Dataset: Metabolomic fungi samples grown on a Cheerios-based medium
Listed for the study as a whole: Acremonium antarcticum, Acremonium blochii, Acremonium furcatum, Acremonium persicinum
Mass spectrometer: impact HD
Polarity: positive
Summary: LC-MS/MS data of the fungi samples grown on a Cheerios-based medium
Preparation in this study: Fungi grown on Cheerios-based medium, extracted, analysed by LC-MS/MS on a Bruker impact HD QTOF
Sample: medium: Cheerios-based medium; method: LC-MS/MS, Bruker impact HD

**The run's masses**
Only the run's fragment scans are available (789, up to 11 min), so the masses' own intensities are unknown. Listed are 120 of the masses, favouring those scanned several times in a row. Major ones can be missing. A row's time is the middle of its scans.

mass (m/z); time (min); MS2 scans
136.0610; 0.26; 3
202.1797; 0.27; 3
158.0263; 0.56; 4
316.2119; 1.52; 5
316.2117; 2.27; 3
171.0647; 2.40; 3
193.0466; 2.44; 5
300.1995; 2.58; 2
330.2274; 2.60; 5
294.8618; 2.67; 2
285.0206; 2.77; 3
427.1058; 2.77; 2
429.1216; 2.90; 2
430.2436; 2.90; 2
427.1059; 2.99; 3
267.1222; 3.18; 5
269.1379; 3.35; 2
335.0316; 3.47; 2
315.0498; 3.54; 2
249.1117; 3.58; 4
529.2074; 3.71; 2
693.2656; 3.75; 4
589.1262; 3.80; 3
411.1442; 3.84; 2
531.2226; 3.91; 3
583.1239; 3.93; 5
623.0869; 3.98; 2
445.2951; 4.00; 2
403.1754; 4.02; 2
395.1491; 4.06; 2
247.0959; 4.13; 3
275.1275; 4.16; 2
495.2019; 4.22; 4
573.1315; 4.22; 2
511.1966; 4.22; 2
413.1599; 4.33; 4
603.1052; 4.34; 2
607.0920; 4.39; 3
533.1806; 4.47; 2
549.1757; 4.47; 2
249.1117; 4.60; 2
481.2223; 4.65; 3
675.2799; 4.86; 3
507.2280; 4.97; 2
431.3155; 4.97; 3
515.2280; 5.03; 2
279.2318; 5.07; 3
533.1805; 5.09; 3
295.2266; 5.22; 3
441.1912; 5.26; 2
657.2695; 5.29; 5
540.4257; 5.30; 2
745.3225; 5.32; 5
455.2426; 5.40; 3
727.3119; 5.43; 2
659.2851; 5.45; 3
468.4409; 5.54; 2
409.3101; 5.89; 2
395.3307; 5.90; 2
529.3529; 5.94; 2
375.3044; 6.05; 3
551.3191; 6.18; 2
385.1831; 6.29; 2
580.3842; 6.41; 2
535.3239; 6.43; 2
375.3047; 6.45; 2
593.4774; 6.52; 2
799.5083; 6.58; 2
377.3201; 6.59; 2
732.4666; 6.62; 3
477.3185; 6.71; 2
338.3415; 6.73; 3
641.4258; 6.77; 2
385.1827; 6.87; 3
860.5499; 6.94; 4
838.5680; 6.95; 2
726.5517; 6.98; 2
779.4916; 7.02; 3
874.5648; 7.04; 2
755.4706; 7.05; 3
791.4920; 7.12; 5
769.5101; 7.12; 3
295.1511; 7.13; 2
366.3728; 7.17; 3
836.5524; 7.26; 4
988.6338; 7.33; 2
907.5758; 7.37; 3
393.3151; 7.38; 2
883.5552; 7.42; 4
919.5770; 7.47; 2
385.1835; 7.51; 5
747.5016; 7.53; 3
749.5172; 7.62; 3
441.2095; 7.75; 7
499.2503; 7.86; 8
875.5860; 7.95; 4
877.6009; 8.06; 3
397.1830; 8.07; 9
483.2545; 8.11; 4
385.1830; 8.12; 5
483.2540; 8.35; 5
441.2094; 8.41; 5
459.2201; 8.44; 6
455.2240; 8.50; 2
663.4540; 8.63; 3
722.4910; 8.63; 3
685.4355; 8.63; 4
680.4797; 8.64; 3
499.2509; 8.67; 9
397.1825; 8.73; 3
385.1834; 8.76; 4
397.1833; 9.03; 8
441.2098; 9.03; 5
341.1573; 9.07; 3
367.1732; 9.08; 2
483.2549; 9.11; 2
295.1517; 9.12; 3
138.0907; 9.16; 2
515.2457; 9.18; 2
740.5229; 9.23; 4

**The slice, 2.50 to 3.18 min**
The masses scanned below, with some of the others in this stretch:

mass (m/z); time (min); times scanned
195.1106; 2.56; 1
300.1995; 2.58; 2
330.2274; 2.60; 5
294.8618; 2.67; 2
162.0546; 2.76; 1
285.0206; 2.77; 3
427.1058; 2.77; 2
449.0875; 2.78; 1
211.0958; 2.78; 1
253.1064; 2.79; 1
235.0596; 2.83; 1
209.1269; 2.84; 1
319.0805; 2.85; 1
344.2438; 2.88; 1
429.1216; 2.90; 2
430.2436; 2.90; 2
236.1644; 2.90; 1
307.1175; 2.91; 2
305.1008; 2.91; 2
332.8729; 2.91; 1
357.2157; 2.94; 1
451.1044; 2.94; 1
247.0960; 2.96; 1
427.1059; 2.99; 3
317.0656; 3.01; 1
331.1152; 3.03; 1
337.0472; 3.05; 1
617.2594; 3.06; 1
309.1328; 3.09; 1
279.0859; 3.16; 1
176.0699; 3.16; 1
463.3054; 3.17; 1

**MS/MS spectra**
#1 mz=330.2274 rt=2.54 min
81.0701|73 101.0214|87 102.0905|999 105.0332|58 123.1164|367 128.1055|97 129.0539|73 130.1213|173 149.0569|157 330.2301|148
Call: Likely formula C17H31NO5 ([M+H]+, ion C17H32NO5+).
Fragment ions: m/z 81.0701 C6H9+; m/z 102.0905 C5H12NO+; m/z 105.0332 C7H5O+; m/z 123.1164 C9H15+; m/z 128.1055 C7H14NO+; m/z 129.0539 C6H9O3+; m/z 130.1213 C7H16NO+
Ranked candidates for C17H31NO5 [M+H]+: CCOC(=O)CCC(=O)OC1CC(C)(C)N(CCO)C(C)(C)C1 (in silico), p=19%; something else, p=81%

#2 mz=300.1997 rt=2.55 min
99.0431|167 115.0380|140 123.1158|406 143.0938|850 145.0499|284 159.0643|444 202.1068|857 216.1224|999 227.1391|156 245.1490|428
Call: Tentative composition C12H30NO7+. The call may need more than this one scan.
Fragment ions: m/z 99.0431 C5H7O2+; m/z 115.0380 C5H7O3+; m/z 123.1158 C9H15+; m/z 159.0643 C7H11O4+; m/z 202.1068 C9H16NO4+; m/z 216.1224 C10H18NO4+

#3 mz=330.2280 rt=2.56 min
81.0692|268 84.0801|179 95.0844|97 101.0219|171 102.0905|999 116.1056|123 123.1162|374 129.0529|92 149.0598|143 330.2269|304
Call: Likely formula C17H31NO5 ([M+H]+, ion C17H32NO5+).
Fragment ions: m/z 81.0692 C6H9+; m/z 84.0801 C5H10N+; m/z 95.0844 C7H11+; m/z 102.0905 C5H12NO+; m/z 116.1056 C6H14NO+; m/z 123.1162 C9H15+; m/z 149.0598 C9H9O2+; m/z 330.2269 C17H32NO5+ precursor
Ranked candidates for C17H31NO5 [M+H]+: CCOC(=O)CCC(=O)OC1CC(C)(C)N(CCO)C(C)(C)C1 (in silico), p=19%; something else, p=81%

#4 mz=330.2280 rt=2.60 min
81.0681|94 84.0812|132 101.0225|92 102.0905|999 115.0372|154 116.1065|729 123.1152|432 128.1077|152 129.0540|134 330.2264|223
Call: Likely formula C17H31NO5 ([M+H]+, ion C17H32NO5+).
Fragment ions: m/z 84.0812 C5H10N+; m/z 101.0225 C4H5O3+; m/z 102.0905 C5H12NO+; m/z 116.1065 C6H14NO+; m/z 129.0540 C6H9O3+; m/z 330.2264 C17H32NO5+ precursor
Ranked candidates for C17H31NO5 [M+H]+: CCOC(=O)CCC(=O)OC1CC(C)(C)N(CCO)C(C)(C)C1 (in silico), p=19%; something else, p=81%

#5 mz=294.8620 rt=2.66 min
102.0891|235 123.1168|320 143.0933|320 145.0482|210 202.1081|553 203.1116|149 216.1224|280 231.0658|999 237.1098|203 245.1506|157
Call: No formula scored well. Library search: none.

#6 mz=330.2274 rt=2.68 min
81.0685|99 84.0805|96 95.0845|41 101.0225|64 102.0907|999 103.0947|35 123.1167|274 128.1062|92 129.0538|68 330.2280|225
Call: Likely formula C17H31NO5 ([M+H]+, ion C17H32NO5+). Class: Fatty Acyls.
Fragment ions: m/z 81.0685 C6H9+; m/z 84.0805 C5H10N+; m/z 95.0845 C7H11+; m/z 101.0225 C4H5O3+; m/z 102.0907 C5H12NO+; m/z 123.1167 C9H15+; m/z 128.1062 C7H14NO+; m/z 129.0538 C6H9O3+; m/z 330.2280 C17H32NO5+ precursor
Ranked candidates for C17H31NO5 [M+H]+: CCOC(=O)CCC(=O)OC1CC(C)(C)N(CCO)C(C)(C)C1 (in silico), p=20%; CCOC(=O)CCC(=O)OC(C)N1C(C)(C)CC(O)CC1(C)C, p=3%; something else, p=77%

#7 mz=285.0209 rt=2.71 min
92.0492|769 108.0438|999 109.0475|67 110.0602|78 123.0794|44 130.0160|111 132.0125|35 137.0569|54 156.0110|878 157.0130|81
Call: C10H9ClN4O2S, seen as [M+H]+. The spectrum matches Sulfachloropyridazine, Nc1ccc(S(=O)(=O)Nc2ccc(Cl)nn2)cc1 (MSI level 2).
Fragment ions: m/z 92.0492 C6H6N+ (*c1ccc(N)cc1); m/z 108.0438 C6H6NO+ loss of C4H4ClN3OS; m/z 110.0602 C6H8NO+ loss of C4H2ClN3OS; m/z 130.0160 C4H5ClN3+ (*Nc1ccc(Cl)nn1); m/z 156.0110 C6H6NO2S+ (*S(=O)(=O)c1ccc(N)cc1)

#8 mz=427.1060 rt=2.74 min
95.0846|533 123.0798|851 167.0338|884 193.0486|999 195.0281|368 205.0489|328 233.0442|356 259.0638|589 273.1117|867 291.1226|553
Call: Likely formula C19H22O9S ([M+H]+, ion C19H23O9S+).
Fragment ions: m/z 95.0846 C7H11+; m/z 167.0338 C8H7O4+; m/z 193.0486 C10H9O4+; m/z 195.0281 C9H7O5+; m/z 205.0489 C11H9O4+; m/z 233.0442 C12H9O5+ loss of C7H14O4S; m/z 273.1117 C16H17O4+ loss of C3H6O5S; m/z 291.1226 C16H19O5+ loss of C3H4O4S
Ranked candidates for C19H22O9S [M+H]+: CC1CCCC(S(=O)CC(=O)C(=O)O)CC(=O)c2c(O)cc(O)cc2CC(=O)O1 (in silico), p=7%; Cyclosulfoxicurvularin, CC1CCCC2C(C(=O)c3c(O)cc(O)cc3CC(=O)O1)C(O)(C(=O)O)C[S+]2[O-], p=5%; something else, p=88%

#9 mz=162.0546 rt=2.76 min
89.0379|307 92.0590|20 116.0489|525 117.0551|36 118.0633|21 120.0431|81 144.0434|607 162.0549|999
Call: Likely formula C9H7NO2 ([M+H]+, ion C9H8NO2+). Class: Quinolines and derivatives.
Fragment ions: m/z 89.0379 C7H5+ loss of C2H3NO2; m/z 116.0489 C8H6N+ loss of CH2O2; m/z 120.0431 C7H6NO+ loss of C2H2O; m/z 144.0434 C9H6NO+ loss of H2O; m/z 162.0549 C9H8NO2+ precursor

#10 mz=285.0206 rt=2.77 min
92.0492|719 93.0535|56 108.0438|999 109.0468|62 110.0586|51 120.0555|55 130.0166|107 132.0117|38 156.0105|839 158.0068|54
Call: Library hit: Sulfachloropyridazine; C10H9ClN4O2S; [M+H]+; c1(NS(=O)(=O)c2ccc(N)cc2)ccc(Cl)nn1.
Fragment ions: m/z 92.0492 C6H6N+ (*c1ccc(N)cc1); m/z 108.0438 C6H6NO+ loss of C4H4ClN3OS; m/z 120.0555 C6H6N3+ loss of C4H4ClNO2S; m/z 130.0166 C4H5ClN3+ (*Nc1ccc(Cl)nn1); m/z 156.0105 C6H6NO2S+ (*S(=O)(=O)c1ccc(N)cc1)

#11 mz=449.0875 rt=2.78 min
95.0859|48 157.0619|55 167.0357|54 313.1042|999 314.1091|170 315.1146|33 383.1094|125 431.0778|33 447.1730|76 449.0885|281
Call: Comes out with scan 8, and together they fit one molecule, C19H22O9S, as [M+H]+ there and [M+Na]+ here. [M+Na]+ of C19H22O9S; best candidate, uncertain: Cyclosulfoxicurvularin, CC1CCCC2C(C(=O)c3c(O)cc(O)cc3CC(=O)O1)C(O)(C(=O)O)C[S+]2[O-].
Fragment ions: m/z 95.0859 C7H11+; m/z 157.0619 C9H10NaO+; m/z 167.0357 C5H11O4S+; m/z 383.1094 C19H20NaO7+ loss of H2O2S; m/z 449.0885 C19H22NaO9S+ precursor
Ranked candidates for C19H22O9S [M+Na]+: Cyclosulfoxicurvularin, CC1CCCC2C(C(=O)c3c(O)cc(O)cc3CC(=O)O1)C(O)(C(=O)O)C[S+]2[O-], p=63%; CC1CCCC(S(=O)CC(=O)C(=O)O)CC(=O)c2c(O)cc(O)cc2CC(=O)O1 (in silico), p=3%; something else, p=34%

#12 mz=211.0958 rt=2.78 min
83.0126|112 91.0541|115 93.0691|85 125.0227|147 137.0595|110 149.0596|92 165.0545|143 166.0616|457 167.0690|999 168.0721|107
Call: Likely formula C11H14O4 ([M+H]+, ion C11H15O4+).
Fragment ions: m/z 83.0126 C4H3O2+ loss of C7H12O2; m/z 91.0541 C7H7+ loss of C4H8O4; m/z 93.0691 C7H9+ loss of C4H6O4; m/z 125.0227 C6H5O3+ loss of C5H10O; m/z 149.0596 C9H9O2+ loss of C2H6O2; m/z 165.0545 C9H9O3+ loss of C2H6O; m/z 166.0616 C9H10O3+•; m/z 167.0690 C9H11O3+ loss of C2H4O
Ranked candidates for C11H14O4 [M+H]+: Cc1c(O)cc(C=CCC(C)O)oc1=O (in silico), p=20%; something else, p=80%

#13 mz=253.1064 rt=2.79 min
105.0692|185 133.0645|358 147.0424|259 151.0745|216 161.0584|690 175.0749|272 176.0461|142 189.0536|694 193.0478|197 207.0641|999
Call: Likely formula C13H16O5 ([M+H]+, ion C13H17O5+).
Fragment ions: m/z 105.0692 C8H9+ loss of C5H8O5; m/z 133.0645 C9H9O+ loss of C4H8O4; m/z 151.0745 C9H11O2+ loss of C4H6O3; m/z 161.0584 C10H9O2+ loss of C3H8O3; m/z 175.0749 C11H11O2+ loss of C2H6O3; m/z 176.0461 C10H8O3+•; m/z 189.0536 C11H9O3+; m/z 193.0478 C10H9O4+ loss of C3H8O; m/z 207.0641 C11H11O4+ loss of C2H6O

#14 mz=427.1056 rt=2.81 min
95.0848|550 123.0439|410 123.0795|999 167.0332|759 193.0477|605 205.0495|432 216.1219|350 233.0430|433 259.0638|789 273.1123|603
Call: Appears at about the same time as scan 11, and the two masses fit one molecule, C19H22O9S, as [M+Na]+ there and [M+H]+ here. So this ion is probably C19H23O9S+.
Fragment ions: m/z 95.0848 C7H11+; m/z 167.0332 C8H7O4+; m/z 193.0477 C10H9O4+; m/z 205.0495 C11H9O4+; m/z 233.0430 C12H9O5+ loss of C7H14O4S; m/z 273.1123 C16H17O4+ loss of C3H6O5S
Ranked candidates for C19H22O9S [M+H]+: CC1CCCC(S(=O)CC(=O)C(=O)O)CC(=O)c2c(O)cc(O)cc2CC(=O)O1 (in silico), p=7%; Cyclosulfoxicurvularin, CC1CCCC2C(C(=O)c3c(O)cc(O)cc3CC(=O)O1)C(O)(C(=O)O)C[S+]2[O-], p=5%; something else, p=88%

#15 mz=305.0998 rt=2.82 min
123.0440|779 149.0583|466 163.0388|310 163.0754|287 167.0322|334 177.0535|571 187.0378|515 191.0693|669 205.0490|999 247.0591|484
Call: Tentative composition C14H18NaO6+.
Fragment ions: m/z 149.0583 C9H9O2+ loss of C5H9NaO4; m/z 163.0388 C9H7O3+ loss of C5H11NaO3; m/z 163.0754 C10H11O2+ loss of C4H7NaO4; m/z 167.0322 C8H7O4+ loss of C6H11NaO2; m/z 177.0535 C10H9O3+ loss of C4H9NaO3; m/z 187.0378 C11H7O3+; m/z 191.0693 C11H11O3+ loss of C3H7NaO3; m/z 205.0490 C11H9O4+

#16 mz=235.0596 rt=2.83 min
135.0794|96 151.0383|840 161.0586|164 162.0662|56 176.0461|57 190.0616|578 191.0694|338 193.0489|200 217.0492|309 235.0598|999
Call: Likely formula C12H10O5 ([M+H]+, ion C12H11O5+).
Fragment ions: m/z 135.0794 C9H11O+ loss of C3O4; m/z 151.0383 C8H7O3+ loss of C4H4O2; m/z 161.0586 C10H9O2+ loss of C2H2O3; m/z 190.0616 C11H10O3+•; m/z 191.0694 C11H11O3+ loss of CO2; m/z 193.0489 C10H9O4+ loss of C2H2O; m/z 217.0492 C12H9O4+ loss of H2O; m/z 235.0598 C12H11O5+ precursor
Ranked candidates for C12H10O5 [M+H]+: Cc1cc(O)cc2oc(CC(=O)O)cc(=O)c12 (in silico), p=9%; 2-(5-hydroxy-7-methyl-2-oxochromen-4-yl)acetic acid, Cc1cc(O)c2c(CC(=O)O)cc(=O)oc2c1, p=5%; COc1ccc2c(CC(=O)O)cc(=O)oc2c1, p=3%; something else, p=83%

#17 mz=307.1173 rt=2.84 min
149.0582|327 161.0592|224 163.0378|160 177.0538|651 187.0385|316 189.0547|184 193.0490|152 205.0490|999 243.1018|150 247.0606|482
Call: Likely formula C16H18O6 ([M+H]+, ion C16H19O6+).
Fragment ions: m/z 149.0582 C9H9O2+ loss of C7H10O4; m/z 161.0592 C10H9O2+ loss of C6H10O4; m/z 163.0378 C9H7O3+ loss of C7H12O3; m/z 177.0538 C10H9O3+ loss of C6H10O3; m/z 187.0385 C11H7O3+ loss of C5H12O3; m/z 189.0547 C11H9O3+ loss of C5H10O3; m/z 193.0490 C10H9O4+ loss of C6H10O2; m/z 205.0490 C11H9O4+ loss of C5H10O2; m/z 243.1018 C15H15O3+ loss of CH2O2 + H2O
Ranked candidates for C16H18O6 [M+H]+: 12-oxocurvularin, CC1CCC(=O)CCC(=O)c2c(O)cc(O)cc2CC(=O)O1, p=27%; [IIN-based: Match], CC1CCCC2OC2C(=O)c2c(O)cc(O)cc2CC(=O)O1, p=6%; something else, p=67%

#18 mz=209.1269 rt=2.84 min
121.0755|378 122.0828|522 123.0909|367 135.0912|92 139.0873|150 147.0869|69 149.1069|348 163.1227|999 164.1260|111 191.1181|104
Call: Tentative composition C11H17N2O2+. This scan alone may not settle the call.
Fragment ions: m/z 121.0755 C7H9N2+ loss of C4H8O2; m/z 122.0828 C7H10N2+•; m/z 135.0912 C8H11N2+ loss of C3H6O2; m/z 149.1069 C9H13N2+ loss of C2H4O2; m/z 163.1227 C10H15N2+ loss of CH2O2

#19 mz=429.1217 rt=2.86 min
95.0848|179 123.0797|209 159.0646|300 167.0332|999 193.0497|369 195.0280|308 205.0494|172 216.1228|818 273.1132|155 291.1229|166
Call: Likely formula C19H24O9S ([M+H]+, ion C19H25O9S+).
Fragment ions: m/z 95.0848 C7H11+; m/z 159.0646 C7H11O4+; m/z 167.0332 C8H7O4+; m/z 193.0497 C10H9O4+; m/z 195.0280 C9H7O5+; m/z 205.0494 C11H9O4+; m/z 273.1132 C13H21O4S+ loss of C6H4O5; m/z 291.1229 C16H19O5+ loss of C3H6O4S

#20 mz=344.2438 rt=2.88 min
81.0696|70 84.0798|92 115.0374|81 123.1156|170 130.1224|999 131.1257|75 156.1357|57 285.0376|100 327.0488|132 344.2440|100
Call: Likely formula C18H33NO5 ([M+H]+, ion C18H34NO5+). This scan alone may not settle the call.
Fragment ions: m/z 81.0696 C6H9+; m/z 84.0798 C5H10N+; m/z 115.0374 C5H7O3+; m/z 123.1156 C9H15+; m/z 130.1224 C7H16NO+; m/z 344.2440 C18H34NO5+ precursor

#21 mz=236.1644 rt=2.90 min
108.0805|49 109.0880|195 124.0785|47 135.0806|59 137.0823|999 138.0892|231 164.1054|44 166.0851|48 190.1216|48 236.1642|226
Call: Composition C14H22NO2+; not identified further.
Fragment ions: m/z 108.0805 C7H10N+ loss of C7H12O2; m/z 135.0806 C9H11O+ loss of C5H11NO; m/z 137.0823 C8H11NO+•; m/z 164.1054 C10H14NO+ loss of C4H8O; m/z 166.0851 C9H12NO2+ loss of C5H10; m/z 190.1216 C12H16NO+ loss of C2H6O; m/z 236.1642 C14H22NO2+ precursor

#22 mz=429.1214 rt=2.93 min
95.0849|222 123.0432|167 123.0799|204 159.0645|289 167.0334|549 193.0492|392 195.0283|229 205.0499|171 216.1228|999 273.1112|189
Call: Likely formula C19H24O9S ([M+H]+, ion C19H25O9S+).
Fragment ions: m/z 95.0849 C7H11+; m/z 159.0645 C7H11O4+; m/z 167.0334 C8H7O4+; m/z 193.0492 C10H9O4+; m/z 195.0283 C9H7O5+; m/z 273.1112 C16H17O4+ loss of C3H8O5S

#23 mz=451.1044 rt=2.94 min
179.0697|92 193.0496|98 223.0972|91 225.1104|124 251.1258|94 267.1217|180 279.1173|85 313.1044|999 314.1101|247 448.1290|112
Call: Appears at about the same time as scan 19, and the two masses fit one molecule, C19H24O9S, as [M+H]+ there and [M+Na]+ here. That would make the ion C19H24NaO9S+.
Fragment ions: m/z 179.0697 C10H11O3+; m/z 193.0496 C10H9O4+; m/z 225.1104 C12H17O4+; m/z 251.1258 C14H19O4+ loss of C5H5NaO5S; m/z 267.1217 C14H19O5+ loss of C5H5NaO4S

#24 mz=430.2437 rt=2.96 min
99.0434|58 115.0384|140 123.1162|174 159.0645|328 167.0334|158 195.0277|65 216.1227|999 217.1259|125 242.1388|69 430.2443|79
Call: Likely COC(=O)CCC(=O)OCCN1C(C)(C)CC(OC(=O)CCC(=O)OC)CC1(C)C (C21H35NO8, [M+H]+).
Fragment ions: m/z 99.0434 C5H7O2+; m/z 115.0384 C5H7O3+ (*C(=O)CCC(=O)OC); m/z 123.1162 C9H15+; m/z 159.0645 C7H11O4+ (*CCOC(=O)CCC(=O)OC); m/z 167.0334 C8H7O4+; m/z 195.0277 C9H7O5+; m/z 216.1227 C10H18NO4+; m/z 242.1388 C12H20NO4+ loss of C9H16O4; m/z 430.2443 C21H36NO8+ precursor
Ranked candidates for C21H35NO8 [M+H]+: COC(=O)CCC(=O)OCCN1C(C)(C)CC(OC(=O)CCC(=O)OC)CC1(C)C, p=76%; something else, p=24%

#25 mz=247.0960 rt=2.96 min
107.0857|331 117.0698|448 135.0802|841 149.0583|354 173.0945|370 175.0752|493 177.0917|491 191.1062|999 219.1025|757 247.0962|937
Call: Likely formula C14H14O4 ([M+H]+, ion C14H15O4+).
Fragment ions: m/z 107.0857 C8H11+ loss of C6H4O4; m/z 117.0698 C9H9+ loss of C5H6O4; m/z 135.0802 C9H11O+ loss of C5H4O3; m/z 149.0583 C9H9O2+ loss of C5H6O2; m/z 173.0945 C12H13O+ loss of C2H2O3; m/z 175.0752 C11H11O2+ loss of C3H4O2; m/z 191.1062 C12H15O2+ loss of C2O2; m/z 247.0962 C14H15O4+ precursor

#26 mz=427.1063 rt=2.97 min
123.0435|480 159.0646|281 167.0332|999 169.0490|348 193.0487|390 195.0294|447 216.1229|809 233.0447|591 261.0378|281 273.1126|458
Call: Likely formula C19H22O9S ([M+H]+, ion C19H23O9S+).
Fragment ions: m/z 159.0646 C7H11O4+; m/z 167.0332 C8H7O4+; m/z 169.0490 C8H9O4+; m/z 193.0487 C10H9O4+; m/z 261.0378 C13H9O6+ loss of C6H14O3S
Ranked candidates for C19H22O9S [M+H]+: Cyclosulfoxicurvularin, CC1CCCC2C(C(=O)c3c(O)cc(O)cc3CC(=O)O1)C(O)(C(=O)O)C[S+]2[O-], p=19%; something else, p=81%

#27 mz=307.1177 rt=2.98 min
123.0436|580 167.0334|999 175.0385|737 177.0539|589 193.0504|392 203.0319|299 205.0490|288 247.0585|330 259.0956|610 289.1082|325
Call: Likely formula C16H18O6 ([M+H]+, ion C16H19O6+).
Fragment ions: m/z 167.0334 C8H7O4+ loss of C8H12O2; m/z 175.0385 C10H7O3+ loss of C6H12O3; m/z 177.0539 C10H9O3+ loss of C6H10O3; m/z 203.0319 C11H7O4+ loss of C5H12O2; m/z 205.0490 C11H9O4+ loss of C5H10O2; m/z 247.0585 C13H11O5+ loss of C3H8O; m/z 259.0956 C15H15O4+ loss of CH4O2
Ranked candidates for C16H18O6 [M+H]+: 12-oxocurvularin, CC1CCC(=O)CCC(=O)c2c(O)cc(O)cc2CC(=O)O1, p=24%; [IIN-based: Match], CC1CCCC2OC2C(=O)c2c(O)cc(O)cc2CC(=O)O1, p=8%; 13-hydroxy-10,11-dehydrocurvularin, CC1CC(O)CC=CC(=O)c2c(O)cc(O)cc2CC(=O)O1, p=4%; something else, p=64%

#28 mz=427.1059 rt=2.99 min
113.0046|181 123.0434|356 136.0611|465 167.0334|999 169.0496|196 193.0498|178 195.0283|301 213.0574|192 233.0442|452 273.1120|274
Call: Likely formula C19H22O9S ([M+H]+, ion C19H23O9S+).
Fragment ions: m/z 113.0046 C5H5OS+; m/z 167.0334 C8H7O4+; m/z 169.0496 C8H9O4+; m/z 195.0283 C9H7O5+; m/z 213.0574 C10H13O3S+; m/z 233.0442 C12H9O5+ loss of C7H14O4S; m/z 273.1120 C16H17O4+ loss of C3H6O5S
Ranked candidates for C19H22O9S [M+H]+: Cyclosulfoxicurvularin, CC1CCCC2C(C(=O)c3c(O)cc(O)cc3CC(=O)O1)C(O)(C(=O)O)C[S+]2[O-], p=12%; something else, p=88%

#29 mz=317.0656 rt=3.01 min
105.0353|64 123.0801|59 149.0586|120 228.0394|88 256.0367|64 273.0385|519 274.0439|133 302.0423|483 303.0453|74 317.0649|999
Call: Composition C16H13O7+; not identified further.
Fragment ions: m/z 149.0586 C9H9O2+ loss of C7H4O5; m/z 228.0394 C13H8O4+•; m/z 256.0367 C14H8O5+•; m/z 273.0385 C14H9O6+ loss of C2H4O; m/z 302.0423 C15H10O7+•; m/z 317.0649 C16H13O7+ precursor

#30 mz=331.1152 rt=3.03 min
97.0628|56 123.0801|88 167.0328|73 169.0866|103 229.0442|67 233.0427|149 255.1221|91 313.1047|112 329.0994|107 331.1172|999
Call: Mass differences fit H2O to 313.1047. No formula scored well. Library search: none.

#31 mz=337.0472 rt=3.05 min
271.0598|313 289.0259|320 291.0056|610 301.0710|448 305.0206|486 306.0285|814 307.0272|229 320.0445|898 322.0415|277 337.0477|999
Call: Tentative composition C16H14ClO6+.
Fragment ions: m/z 271.0598 C15H11O5+ loss of CH3ClO; m/z 289.0259 C15H10ClO4+ loss of CH4O2; m/z 291.0056 C14H8ClO5+ loss of C2H6O; m/z 305.0206 C15H10ClO5+ loss of CH4O; m/z 306.0285 C15H11ClO5+•; m/z 320.0445 C16H13ClO5+•; m/z 337.0477 C16H14ClO6+ precursor

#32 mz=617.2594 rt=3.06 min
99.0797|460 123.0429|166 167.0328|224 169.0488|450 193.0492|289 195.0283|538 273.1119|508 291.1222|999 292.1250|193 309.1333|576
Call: Composition C32H41O12+; not identified further.
Fragment ions: m/z 99.0797 C6H11O+; m/z 167.0328 C8H7O4+; m/z 169.0488 C8H9O4+; m/z 193.0492 C10H9O4+; m/z 195.0283 C9H7O5+; m/z 273.1119 C16H17O4+; m/z 291.1222 C16H19O5+; m/z 309.1333 C16H21O6+

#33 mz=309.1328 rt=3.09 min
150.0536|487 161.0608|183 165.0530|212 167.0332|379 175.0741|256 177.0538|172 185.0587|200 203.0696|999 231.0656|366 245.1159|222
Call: Composition C16H21O6+; not identified further.
Fragment ions: m/z 165.0530 C9H9O3+ loss of C7H12O3; m/z 167.0332 C8H7O4+ loss of C8H14O2; m/z 175.0741 C11H11O2+ loss of C5H10O4; m/z 177.0538 C10H9O3+ loss of C6H12O3; m/z 203.0696 C12H11O3+ loss of C4H10O3; m/z 245.1159 C15H17O3+ loss of CH2O2 + H2O

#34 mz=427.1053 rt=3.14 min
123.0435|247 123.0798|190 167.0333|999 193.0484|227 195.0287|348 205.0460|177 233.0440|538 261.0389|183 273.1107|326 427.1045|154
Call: Likely formula C19H22O9S ([M+H]+, ion C19H23O9S+).
Fragment ions: m/z 167.0333 C8H7O4+; m/z 193.0484 C10H9O4+; m/z 195.0287 C9H7O5+; m/z 233.0440 C12H9O5+ loss of C7H14O4S; m/z 261.0389 C13H9O6+ loss of C6H14O3S; m/z 273.1107 C16H17O4+ loss of C3H6O5S; m/z 427.1045 C19H23O9S+ precursor
Ranked candidates for C19H22O9S [M+H]+: Cyclosulfoxicurvularin, CC1CCCC2C(C(=O)c3c(O)cc(O)cc3CC(=O)O1)C(O)(C(=O)O)C[S+]2[O-], p=19%; something else, p=81%

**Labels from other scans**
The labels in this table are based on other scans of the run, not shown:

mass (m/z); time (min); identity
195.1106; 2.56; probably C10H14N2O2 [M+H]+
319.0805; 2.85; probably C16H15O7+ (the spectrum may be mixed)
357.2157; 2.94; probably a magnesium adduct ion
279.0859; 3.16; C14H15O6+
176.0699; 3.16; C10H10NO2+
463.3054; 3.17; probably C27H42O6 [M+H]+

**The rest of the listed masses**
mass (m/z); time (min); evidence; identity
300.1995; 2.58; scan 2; tentatively C12H30NO7+
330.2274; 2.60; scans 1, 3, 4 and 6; probably C17H31NO5 [M+H]+
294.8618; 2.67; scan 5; unlabelled
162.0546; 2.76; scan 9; probably C9H7NO2 [M+H]+
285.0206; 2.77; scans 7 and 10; putatively Sulfachloropyridazine, C10H9ClN4O2S [M+H]+, often an added standard
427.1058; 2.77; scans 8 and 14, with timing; probably [M+H]+ of the molecule that gives 449.0875 (tentatively Cyclosulfoxicurvularin)
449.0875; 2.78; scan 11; tentatively Cyclosulfoxicurvularin, C19H22O9S [M+Na]+
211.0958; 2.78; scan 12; probably C11H14O4 [M+H]+
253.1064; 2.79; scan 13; probably C13H16O5 [M+H]+
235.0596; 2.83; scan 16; probably C12H10O5 [M+H]+
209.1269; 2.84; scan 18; tentatively C11H17N2O2+
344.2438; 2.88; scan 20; probably C18H33NO5 [M+H]+
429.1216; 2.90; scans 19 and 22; probably C19H24O9S [M+H]+
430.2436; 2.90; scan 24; likely COC(=O)CCC(=O)OCCN1C(C)(C)CC(OC(=O)CCC(=O)OC)CC1(C)C, C21H35NO8 [M+H]+, usually a lab contaminant
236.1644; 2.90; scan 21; C14H22NO2+
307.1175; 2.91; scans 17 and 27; probably C16H18O6 [M+H]+
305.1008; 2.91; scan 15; tentatively C14H18NaO6+
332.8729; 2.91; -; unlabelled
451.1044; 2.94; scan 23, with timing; probably [M+Na]+ of the molecule that gives 429.1216 (C19H24O9S)
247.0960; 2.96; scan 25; probably C14H14O4 [M+H]+
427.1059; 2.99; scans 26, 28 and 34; probably C19H22O9S [M+H]+
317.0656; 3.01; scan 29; C16H13O7+
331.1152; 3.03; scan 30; unlabelled
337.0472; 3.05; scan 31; tentatively C16H14ClO6+
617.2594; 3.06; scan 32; C32H41O12+
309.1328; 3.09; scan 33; C16H21O6+

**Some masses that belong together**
- At 2.78 min, 2 masses probably come from one molecule, tentatively Cyclosulfoxicurvularin (C19H22O9S): 449.0875 [M+Na]+ and 427.1058 [M+H]+.
- At 2.90 min, 2 masses probably come from one molecule, C19H24O9S: 429.1216 [M+H]+ and 451.1044 [M+Na]+.